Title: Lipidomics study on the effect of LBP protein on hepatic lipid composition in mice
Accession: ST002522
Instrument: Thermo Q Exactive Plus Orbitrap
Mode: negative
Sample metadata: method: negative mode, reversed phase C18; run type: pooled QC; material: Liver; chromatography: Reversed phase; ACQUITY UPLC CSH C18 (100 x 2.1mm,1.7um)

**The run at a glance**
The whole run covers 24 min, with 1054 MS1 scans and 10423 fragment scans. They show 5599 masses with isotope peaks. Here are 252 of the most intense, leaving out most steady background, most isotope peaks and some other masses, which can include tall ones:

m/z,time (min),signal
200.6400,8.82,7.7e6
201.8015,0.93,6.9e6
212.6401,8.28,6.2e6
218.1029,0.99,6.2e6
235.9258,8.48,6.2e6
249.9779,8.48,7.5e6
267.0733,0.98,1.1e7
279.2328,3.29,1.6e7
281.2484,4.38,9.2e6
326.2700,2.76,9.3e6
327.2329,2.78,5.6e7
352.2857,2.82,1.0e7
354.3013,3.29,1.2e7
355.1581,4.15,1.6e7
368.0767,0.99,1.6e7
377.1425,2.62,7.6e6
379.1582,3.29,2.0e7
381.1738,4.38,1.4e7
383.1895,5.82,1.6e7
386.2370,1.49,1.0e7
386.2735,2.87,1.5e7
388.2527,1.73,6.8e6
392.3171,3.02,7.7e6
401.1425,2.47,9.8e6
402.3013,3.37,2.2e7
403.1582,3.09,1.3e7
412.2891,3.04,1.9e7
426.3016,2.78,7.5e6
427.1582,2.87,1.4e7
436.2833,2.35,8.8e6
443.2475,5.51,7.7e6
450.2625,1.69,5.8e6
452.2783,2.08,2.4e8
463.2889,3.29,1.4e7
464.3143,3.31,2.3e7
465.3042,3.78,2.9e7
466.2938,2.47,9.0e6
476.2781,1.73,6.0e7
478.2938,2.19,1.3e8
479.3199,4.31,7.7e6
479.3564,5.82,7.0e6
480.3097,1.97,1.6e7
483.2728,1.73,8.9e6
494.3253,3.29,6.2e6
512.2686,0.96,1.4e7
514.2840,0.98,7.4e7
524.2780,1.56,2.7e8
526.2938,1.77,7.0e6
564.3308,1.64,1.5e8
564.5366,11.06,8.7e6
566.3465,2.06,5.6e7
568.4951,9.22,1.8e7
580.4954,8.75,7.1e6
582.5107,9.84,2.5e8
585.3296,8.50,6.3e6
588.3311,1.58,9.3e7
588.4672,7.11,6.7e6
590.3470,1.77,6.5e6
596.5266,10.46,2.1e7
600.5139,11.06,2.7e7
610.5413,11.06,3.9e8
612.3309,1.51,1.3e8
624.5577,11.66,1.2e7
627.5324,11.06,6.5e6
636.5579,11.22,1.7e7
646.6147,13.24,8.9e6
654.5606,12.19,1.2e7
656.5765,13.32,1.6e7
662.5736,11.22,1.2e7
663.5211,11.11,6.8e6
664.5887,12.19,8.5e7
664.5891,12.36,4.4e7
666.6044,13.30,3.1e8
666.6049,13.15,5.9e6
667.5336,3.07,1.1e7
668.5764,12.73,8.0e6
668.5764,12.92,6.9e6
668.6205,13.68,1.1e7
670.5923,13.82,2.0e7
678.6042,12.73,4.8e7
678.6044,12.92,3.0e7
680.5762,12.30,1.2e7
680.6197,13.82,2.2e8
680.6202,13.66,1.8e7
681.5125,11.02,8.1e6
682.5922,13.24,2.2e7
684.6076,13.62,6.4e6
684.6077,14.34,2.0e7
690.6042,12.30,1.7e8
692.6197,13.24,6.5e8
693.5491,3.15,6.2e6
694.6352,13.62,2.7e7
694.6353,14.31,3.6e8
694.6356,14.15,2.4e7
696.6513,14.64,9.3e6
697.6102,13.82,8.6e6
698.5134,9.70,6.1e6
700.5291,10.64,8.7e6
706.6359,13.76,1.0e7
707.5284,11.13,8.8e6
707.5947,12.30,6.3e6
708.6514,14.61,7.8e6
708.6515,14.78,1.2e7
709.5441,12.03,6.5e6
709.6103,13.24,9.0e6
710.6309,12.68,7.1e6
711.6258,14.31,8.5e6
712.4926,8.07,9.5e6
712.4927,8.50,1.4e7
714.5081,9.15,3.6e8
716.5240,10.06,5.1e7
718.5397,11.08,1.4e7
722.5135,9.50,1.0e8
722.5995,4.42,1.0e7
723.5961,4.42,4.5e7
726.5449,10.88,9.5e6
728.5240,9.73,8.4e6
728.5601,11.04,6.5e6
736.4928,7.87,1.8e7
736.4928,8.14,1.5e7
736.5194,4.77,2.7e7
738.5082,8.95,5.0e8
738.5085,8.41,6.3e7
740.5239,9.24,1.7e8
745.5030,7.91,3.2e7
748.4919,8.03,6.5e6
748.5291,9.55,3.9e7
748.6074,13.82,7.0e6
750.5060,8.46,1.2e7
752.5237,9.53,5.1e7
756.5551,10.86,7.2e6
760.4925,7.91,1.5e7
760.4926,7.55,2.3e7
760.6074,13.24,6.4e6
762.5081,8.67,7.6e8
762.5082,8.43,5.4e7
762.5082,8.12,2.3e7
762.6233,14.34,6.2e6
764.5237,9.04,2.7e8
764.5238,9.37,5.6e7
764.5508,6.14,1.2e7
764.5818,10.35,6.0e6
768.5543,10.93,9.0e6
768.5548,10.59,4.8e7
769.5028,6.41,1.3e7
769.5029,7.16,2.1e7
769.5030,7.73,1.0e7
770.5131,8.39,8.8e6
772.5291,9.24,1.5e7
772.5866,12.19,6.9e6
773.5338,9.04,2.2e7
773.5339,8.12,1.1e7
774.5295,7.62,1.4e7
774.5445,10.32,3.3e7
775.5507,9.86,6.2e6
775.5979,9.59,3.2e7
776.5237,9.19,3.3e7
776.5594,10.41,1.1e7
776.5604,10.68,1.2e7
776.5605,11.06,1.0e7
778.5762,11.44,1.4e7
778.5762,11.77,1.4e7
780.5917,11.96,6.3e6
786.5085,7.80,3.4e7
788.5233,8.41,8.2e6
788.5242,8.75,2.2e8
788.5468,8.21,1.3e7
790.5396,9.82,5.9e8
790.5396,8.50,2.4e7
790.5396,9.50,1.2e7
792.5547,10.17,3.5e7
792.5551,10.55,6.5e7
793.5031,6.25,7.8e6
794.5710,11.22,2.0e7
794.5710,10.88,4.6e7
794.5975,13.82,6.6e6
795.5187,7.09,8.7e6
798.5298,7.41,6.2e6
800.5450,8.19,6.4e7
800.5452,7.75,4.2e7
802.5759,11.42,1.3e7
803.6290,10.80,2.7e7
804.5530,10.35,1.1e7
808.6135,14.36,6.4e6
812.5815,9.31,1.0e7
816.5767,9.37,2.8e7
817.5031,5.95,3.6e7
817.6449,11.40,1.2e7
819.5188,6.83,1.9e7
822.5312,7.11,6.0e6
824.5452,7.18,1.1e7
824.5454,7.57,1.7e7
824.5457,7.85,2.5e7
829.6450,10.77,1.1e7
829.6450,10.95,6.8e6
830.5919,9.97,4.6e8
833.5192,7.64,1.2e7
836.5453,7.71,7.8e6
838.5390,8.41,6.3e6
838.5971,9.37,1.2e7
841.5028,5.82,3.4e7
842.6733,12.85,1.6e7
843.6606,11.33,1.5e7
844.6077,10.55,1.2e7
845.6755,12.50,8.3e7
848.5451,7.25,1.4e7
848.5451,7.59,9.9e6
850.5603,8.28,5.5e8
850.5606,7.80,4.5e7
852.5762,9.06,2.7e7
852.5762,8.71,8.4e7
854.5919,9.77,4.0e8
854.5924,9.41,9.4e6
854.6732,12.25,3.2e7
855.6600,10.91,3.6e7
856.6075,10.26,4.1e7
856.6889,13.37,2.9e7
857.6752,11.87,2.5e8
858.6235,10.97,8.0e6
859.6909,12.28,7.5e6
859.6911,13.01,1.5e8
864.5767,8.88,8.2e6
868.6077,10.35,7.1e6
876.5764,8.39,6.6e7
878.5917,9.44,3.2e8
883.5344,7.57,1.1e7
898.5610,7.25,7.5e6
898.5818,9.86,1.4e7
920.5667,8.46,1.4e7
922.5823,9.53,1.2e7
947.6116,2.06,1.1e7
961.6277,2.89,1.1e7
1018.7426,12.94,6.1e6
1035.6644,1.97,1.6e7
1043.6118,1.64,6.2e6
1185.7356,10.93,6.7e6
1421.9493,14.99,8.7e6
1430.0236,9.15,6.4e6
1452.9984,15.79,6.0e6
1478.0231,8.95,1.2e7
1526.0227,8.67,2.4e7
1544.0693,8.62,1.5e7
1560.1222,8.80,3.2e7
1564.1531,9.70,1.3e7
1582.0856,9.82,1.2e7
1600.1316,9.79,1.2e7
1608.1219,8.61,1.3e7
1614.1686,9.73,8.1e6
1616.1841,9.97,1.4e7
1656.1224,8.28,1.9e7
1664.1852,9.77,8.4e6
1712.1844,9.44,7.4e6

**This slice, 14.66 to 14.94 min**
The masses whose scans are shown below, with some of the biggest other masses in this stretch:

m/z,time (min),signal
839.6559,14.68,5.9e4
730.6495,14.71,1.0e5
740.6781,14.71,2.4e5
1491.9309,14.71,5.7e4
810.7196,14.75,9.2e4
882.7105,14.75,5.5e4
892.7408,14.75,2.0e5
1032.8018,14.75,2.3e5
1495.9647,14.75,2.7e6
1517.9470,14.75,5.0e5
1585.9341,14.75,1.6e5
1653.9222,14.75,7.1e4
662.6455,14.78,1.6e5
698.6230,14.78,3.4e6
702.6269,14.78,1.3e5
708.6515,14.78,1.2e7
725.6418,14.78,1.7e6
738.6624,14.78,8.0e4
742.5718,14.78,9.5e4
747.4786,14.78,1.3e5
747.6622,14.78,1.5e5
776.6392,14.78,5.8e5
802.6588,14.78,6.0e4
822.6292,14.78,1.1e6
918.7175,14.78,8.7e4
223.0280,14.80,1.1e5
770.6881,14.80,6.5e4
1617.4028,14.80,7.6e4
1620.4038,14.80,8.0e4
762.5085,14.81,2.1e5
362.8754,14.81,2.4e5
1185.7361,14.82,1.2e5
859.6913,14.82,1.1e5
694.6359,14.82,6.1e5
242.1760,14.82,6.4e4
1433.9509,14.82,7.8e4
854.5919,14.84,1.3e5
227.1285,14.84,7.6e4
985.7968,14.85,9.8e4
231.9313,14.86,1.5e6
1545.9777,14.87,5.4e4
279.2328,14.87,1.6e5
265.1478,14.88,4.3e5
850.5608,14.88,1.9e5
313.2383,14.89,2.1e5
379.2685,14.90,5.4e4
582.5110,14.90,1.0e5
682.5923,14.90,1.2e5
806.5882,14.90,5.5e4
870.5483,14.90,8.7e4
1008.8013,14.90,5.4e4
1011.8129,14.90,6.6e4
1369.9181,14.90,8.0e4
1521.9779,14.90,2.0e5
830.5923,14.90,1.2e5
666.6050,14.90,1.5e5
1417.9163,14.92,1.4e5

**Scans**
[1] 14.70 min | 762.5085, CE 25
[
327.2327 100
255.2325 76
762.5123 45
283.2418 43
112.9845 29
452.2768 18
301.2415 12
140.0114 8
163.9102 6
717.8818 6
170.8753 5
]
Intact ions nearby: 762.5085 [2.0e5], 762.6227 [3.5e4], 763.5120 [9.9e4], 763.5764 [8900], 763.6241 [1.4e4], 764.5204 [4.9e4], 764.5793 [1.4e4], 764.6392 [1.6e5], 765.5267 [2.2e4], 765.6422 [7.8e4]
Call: Level 3: PE 16:0_22:6 | C43H74NO8P | [M-H]-. Double-bond positions are not determined.

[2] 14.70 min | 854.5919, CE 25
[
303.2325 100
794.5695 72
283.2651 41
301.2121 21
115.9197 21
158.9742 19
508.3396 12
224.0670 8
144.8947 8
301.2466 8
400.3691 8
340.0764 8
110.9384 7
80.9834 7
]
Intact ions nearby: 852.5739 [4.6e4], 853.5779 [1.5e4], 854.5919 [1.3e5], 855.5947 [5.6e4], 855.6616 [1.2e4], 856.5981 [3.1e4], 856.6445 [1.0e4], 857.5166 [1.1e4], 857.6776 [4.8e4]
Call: PC 18:0_20:4, C46H84NO8P, [M+HCOO]-; phosphatidylcholine by its class-specific fragments.

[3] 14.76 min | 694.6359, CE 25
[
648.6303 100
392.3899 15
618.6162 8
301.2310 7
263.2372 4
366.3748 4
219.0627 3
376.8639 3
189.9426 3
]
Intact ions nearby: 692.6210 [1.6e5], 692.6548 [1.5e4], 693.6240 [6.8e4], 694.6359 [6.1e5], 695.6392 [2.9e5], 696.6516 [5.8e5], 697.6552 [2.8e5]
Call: Composition C43H84NO5-; not identified further. Confidence 1.00.

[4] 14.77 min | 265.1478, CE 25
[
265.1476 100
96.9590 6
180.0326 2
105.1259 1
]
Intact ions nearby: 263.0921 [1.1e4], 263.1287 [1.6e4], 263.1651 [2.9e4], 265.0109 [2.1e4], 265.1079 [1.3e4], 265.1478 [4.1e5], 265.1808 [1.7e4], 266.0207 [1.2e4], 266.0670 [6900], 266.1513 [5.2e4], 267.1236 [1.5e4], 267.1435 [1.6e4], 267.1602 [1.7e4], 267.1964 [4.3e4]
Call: Ion formula probably C12H25O4S-.

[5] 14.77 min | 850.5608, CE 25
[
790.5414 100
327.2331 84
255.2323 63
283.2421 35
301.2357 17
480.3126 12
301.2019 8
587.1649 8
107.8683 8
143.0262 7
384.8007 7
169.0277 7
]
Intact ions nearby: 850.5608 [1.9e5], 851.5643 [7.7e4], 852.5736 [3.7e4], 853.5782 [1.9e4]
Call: [M+HCOO]- of PC 16:0_22:6, C46H80NO8P (rule-based lipid annotation).

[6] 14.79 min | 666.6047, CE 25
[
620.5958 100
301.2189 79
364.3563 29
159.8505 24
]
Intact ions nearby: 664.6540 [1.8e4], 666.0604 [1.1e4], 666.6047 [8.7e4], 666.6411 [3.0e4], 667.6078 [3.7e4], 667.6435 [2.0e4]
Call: Composition C41H80NO5-; not identified further. A better scan would help confirm this.

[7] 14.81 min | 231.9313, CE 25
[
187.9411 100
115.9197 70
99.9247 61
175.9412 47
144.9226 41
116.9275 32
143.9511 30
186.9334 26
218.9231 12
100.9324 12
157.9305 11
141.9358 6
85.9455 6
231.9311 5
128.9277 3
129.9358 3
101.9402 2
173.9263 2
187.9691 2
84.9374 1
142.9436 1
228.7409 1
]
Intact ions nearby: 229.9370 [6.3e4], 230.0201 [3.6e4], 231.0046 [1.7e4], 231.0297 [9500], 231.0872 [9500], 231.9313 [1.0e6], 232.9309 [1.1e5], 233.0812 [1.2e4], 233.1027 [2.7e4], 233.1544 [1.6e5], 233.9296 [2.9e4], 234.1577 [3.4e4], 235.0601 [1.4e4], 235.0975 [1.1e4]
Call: Reads as inorganic or metal-containing ion. Confidence 0.80.

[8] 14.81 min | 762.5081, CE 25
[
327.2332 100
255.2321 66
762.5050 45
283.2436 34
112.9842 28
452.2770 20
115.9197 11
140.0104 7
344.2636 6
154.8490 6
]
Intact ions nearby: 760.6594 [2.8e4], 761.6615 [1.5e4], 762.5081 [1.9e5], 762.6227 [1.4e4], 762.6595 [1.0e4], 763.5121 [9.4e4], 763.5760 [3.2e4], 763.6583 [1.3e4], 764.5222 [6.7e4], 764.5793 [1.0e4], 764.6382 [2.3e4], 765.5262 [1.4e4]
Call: Fragments are those of a phosphatidylethanolamine. Mass fits PE 16:0_22:6, C43H74NO8P, as [M-H]-.

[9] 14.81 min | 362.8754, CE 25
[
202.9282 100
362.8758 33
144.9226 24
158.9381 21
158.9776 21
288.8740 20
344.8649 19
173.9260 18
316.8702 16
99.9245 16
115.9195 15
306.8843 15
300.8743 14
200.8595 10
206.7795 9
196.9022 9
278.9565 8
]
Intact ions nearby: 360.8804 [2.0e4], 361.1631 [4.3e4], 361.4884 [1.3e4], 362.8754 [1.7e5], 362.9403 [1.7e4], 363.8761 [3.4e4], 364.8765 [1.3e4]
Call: Reads as inorganic or metal-containing ion. Confidence 0.80.

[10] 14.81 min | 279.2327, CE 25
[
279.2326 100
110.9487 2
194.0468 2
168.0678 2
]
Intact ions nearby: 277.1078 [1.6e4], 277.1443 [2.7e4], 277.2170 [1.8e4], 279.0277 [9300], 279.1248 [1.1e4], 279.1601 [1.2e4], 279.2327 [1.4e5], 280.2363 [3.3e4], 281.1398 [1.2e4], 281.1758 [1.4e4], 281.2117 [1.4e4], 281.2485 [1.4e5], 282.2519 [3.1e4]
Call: Ion formula probably C18H31O2-. May be an in-source fragment.

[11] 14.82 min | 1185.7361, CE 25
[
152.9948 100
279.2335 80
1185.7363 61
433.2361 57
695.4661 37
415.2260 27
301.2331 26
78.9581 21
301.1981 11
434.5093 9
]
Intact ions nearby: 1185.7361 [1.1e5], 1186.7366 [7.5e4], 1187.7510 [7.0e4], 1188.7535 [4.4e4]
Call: C63H111O16P2-; most likely C63H112O16P2 as [M-H]-. No structure assigned. Confidence 0.74.
Possible structures for C63H112O16P2 [M-H]- (probability):
  43% CCCCCC=CCC=CCCCCCCCC(=O)OCC(O)COP(=O)(O)OCC(O)COP(=O)(O)OCC(COC(=O)CCCCCCCC=CCC=CCCCCC)OC(=O)CCCCCCCC=CCC=CCCCCC
  15% 1,2,2'-trilinoleoyl-,1'-monolysocardiolipin, CCCCCC=CCC=CCCCCCCCC(=O)OCC(COP(=O)(O)OCC(O)COP(=O)(O)OCC(CO)OC(=O)CCCCCCCC=CCC=CCCCCC)OC(=O)CCCCCCCC=CCC=CCCCCC
  42% something else

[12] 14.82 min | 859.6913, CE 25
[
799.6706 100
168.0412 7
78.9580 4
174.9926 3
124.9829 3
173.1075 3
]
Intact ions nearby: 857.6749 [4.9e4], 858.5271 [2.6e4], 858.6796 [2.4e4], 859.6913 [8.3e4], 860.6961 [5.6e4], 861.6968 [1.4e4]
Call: C48H96N2O8P-; most likely C47H95N2O6P as [M+HCOO]-. No structure assigned. Confidence 0.90.

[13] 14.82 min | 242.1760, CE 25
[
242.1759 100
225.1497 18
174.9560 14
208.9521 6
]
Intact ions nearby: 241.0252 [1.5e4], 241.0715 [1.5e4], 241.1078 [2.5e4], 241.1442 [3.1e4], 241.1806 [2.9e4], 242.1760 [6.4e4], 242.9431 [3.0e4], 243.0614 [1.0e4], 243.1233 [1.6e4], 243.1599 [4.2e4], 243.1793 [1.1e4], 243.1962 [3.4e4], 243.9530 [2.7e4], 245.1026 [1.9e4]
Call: Ion formula probably C13H24NO3-.

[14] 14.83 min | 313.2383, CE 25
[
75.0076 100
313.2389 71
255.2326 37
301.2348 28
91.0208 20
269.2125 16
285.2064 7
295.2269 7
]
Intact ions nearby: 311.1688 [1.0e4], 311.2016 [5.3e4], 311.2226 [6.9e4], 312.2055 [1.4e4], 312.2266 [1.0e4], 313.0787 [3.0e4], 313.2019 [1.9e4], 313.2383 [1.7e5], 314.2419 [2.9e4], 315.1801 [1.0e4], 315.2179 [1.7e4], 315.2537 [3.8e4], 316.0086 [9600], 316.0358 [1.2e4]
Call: C18H33O4-; most likely C18H34O4 as [M-H]-. No structure assigned.

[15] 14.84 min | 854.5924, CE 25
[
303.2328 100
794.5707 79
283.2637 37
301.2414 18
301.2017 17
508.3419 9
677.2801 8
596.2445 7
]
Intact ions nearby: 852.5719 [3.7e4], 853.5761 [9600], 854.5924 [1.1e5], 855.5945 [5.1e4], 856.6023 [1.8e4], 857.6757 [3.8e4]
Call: [M+HCOO]- of PC 18:0_20:4, C46H84NO8P (rule-based lipid annotation).

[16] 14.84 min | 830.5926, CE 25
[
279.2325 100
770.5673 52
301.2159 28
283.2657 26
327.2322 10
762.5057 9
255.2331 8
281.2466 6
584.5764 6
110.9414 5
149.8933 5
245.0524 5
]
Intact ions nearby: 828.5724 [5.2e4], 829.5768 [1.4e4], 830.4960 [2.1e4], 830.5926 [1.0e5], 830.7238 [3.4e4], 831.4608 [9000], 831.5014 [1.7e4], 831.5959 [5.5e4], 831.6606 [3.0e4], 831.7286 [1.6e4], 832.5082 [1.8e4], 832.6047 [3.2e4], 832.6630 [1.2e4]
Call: PC 18:0_18:2, C44H84NO8P, [M+HCOO]-; phosphatidylcholine by its class-specific fragments. Double-bond positions are not determined.

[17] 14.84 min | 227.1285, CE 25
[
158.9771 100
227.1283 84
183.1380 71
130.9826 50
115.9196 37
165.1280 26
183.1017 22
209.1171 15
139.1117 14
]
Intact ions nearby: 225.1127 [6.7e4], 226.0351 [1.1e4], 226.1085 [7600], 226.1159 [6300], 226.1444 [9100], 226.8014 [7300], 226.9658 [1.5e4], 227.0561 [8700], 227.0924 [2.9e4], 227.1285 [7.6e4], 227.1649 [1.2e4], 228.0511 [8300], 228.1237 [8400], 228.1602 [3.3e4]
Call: Composition C12H19O4-; not identified further.

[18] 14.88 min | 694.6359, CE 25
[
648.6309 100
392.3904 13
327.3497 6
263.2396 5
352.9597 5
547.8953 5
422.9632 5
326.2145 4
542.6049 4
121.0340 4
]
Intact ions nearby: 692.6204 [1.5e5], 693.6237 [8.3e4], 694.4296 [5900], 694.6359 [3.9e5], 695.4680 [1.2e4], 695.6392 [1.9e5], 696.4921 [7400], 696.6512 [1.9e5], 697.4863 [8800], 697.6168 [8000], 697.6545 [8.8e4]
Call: Composition C43H84NO5-; not identified further. Confidence 1.00.

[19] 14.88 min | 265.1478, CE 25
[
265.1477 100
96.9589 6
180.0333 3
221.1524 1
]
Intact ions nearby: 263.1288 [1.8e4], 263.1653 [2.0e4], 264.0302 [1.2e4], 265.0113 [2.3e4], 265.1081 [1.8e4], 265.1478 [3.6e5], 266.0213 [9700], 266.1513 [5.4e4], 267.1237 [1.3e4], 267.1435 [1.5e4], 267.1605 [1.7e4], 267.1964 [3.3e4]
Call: Ion formula probably C12H25O4S-.

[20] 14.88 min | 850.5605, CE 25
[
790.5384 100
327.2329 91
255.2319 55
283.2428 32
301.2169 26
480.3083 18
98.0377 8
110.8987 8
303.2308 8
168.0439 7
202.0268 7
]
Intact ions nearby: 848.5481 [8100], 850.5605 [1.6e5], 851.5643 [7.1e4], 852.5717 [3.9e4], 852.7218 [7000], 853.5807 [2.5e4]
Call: PC 16:0_22:6, C46H80NO8P, [M+HCOO]-; phosphatidylcholine by its class-specific fragments. Double-bond positions are not determined.

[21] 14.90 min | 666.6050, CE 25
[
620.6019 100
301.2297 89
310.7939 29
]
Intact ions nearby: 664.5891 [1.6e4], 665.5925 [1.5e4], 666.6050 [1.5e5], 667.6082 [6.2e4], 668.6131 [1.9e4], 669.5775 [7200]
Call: Ion formula probably C41H80NO5-.

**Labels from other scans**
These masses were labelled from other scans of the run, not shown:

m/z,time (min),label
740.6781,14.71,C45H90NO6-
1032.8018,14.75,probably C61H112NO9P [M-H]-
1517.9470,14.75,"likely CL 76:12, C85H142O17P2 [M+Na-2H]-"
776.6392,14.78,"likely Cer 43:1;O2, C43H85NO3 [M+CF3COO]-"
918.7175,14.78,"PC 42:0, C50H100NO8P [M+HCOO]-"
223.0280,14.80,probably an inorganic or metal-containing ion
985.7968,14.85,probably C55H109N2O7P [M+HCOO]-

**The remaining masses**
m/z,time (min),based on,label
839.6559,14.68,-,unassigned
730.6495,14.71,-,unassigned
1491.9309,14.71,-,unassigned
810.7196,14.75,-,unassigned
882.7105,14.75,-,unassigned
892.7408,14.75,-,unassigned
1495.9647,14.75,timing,probably [M-H]- of the molecule that gives 1517.9470 (likely CL 76:12)
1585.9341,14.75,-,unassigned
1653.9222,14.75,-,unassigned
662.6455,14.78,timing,probably [M-H]- of the molecule that gives 776.6392 (likely Cer 43:1;O2)
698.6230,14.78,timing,probably [M+Cl]- of the molecule that gives 776.6392 (likely Cer 43:1;O2)
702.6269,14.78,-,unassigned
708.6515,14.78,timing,probably [M+HCOO]- of the molecule that gives 776.6392 (likely Cer 43:1;O2)
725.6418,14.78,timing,probably [M+NO3]- of the molecule that gives 776.6392 (likely Cer 43:1;O2)
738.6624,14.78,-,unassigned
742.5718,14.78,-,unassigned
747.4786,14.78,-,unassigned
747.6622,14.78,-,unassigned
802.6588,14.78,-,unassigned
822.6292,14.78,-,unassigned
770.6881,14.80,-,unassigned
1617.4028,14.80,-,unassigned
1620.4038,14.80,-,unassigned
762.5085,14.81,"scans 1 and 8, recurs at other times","PE 16:0_22:6, C43H74NO8P [M-H]- (perhaps background, or a peak's tail)"
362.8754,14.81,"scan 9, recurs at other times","probably an inorganic or metal-containing ion (perhaps background, or a peak's tail)"
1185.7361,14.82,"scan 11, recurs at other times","probably C63H112O16P2 [M-H]- (perhaps background, or a peak's tail)"
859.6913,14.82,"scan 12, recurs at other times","probably C47H95N2O6P [M+HCOO]- (perhaps background, or a peak's tail)"
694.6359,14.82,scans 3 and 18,C43H84NO5-
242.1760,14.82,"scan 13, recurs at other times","tentatively C13H24NO3- (perhaps background, or a peak's tail)"
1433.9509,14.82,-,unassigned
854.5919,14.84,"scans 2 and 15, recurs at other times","PC 18:0_20:4, C46H84NO8P [M+HCOO]- (perhaps background, or a peak's tail)"
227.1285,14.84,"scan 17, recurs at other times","probably C12H19O4- (perhaps background, or a peak's tail)"
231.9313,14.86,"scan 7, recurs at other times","probably an inorganic or metal-containing ion (perhaps background, or a peak's tail)"
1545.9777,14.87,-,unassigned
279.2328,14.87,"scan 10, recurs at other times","tentatively C18H31O2- (perhaps background, or a peak's tail)"
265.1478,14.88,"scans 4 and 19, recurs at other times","tentatively C12H25O4S- (perhaps background, or a peak's tail)"
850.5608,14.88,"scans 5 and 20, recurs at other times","PC 16:0_22:6, C46H80NO8P [M+HCOO]- (perhaps background, or a peak's tail)"
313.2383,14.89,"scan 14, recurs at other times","probably C18H34O4 [M-H]- (perhaps background, or a peak's tail)"
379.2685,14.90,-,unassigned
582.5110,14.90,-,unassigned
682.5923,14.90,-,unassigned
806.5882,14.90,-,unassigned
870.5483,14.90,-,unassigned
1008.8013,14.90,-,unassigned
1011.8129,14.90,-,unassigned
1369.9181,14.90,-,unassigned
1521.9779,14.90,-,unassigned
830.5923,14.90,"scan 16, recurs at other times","PC 18:0_18:2, C44H84NO8P [M+HCOO]- (perhaps background, or a peak's tail)"
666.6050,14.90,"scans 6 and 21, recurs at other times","probably C41H80NO5- (perhaps background, or a peak's tail)"
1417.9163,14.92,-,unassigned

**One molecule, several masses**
- At 14.75 min, 2 masses probably come from one molecule, likely CL 76:12 (C85H142O17P2): 1517.9470 [M+Na-2H]- and 1495.9647 [M-H]-.
- At 14.78 min, 5 masses probably come from one molecule, likely Cer 43:1;O2 (C43H85NO3): 776.6392 [M+CF3COO]-, 662.6455 [M-H]-, 708.6515 [M+HCOO]-, 698.6230 [M+Cl]- and 725.6418 [M+NO3]-.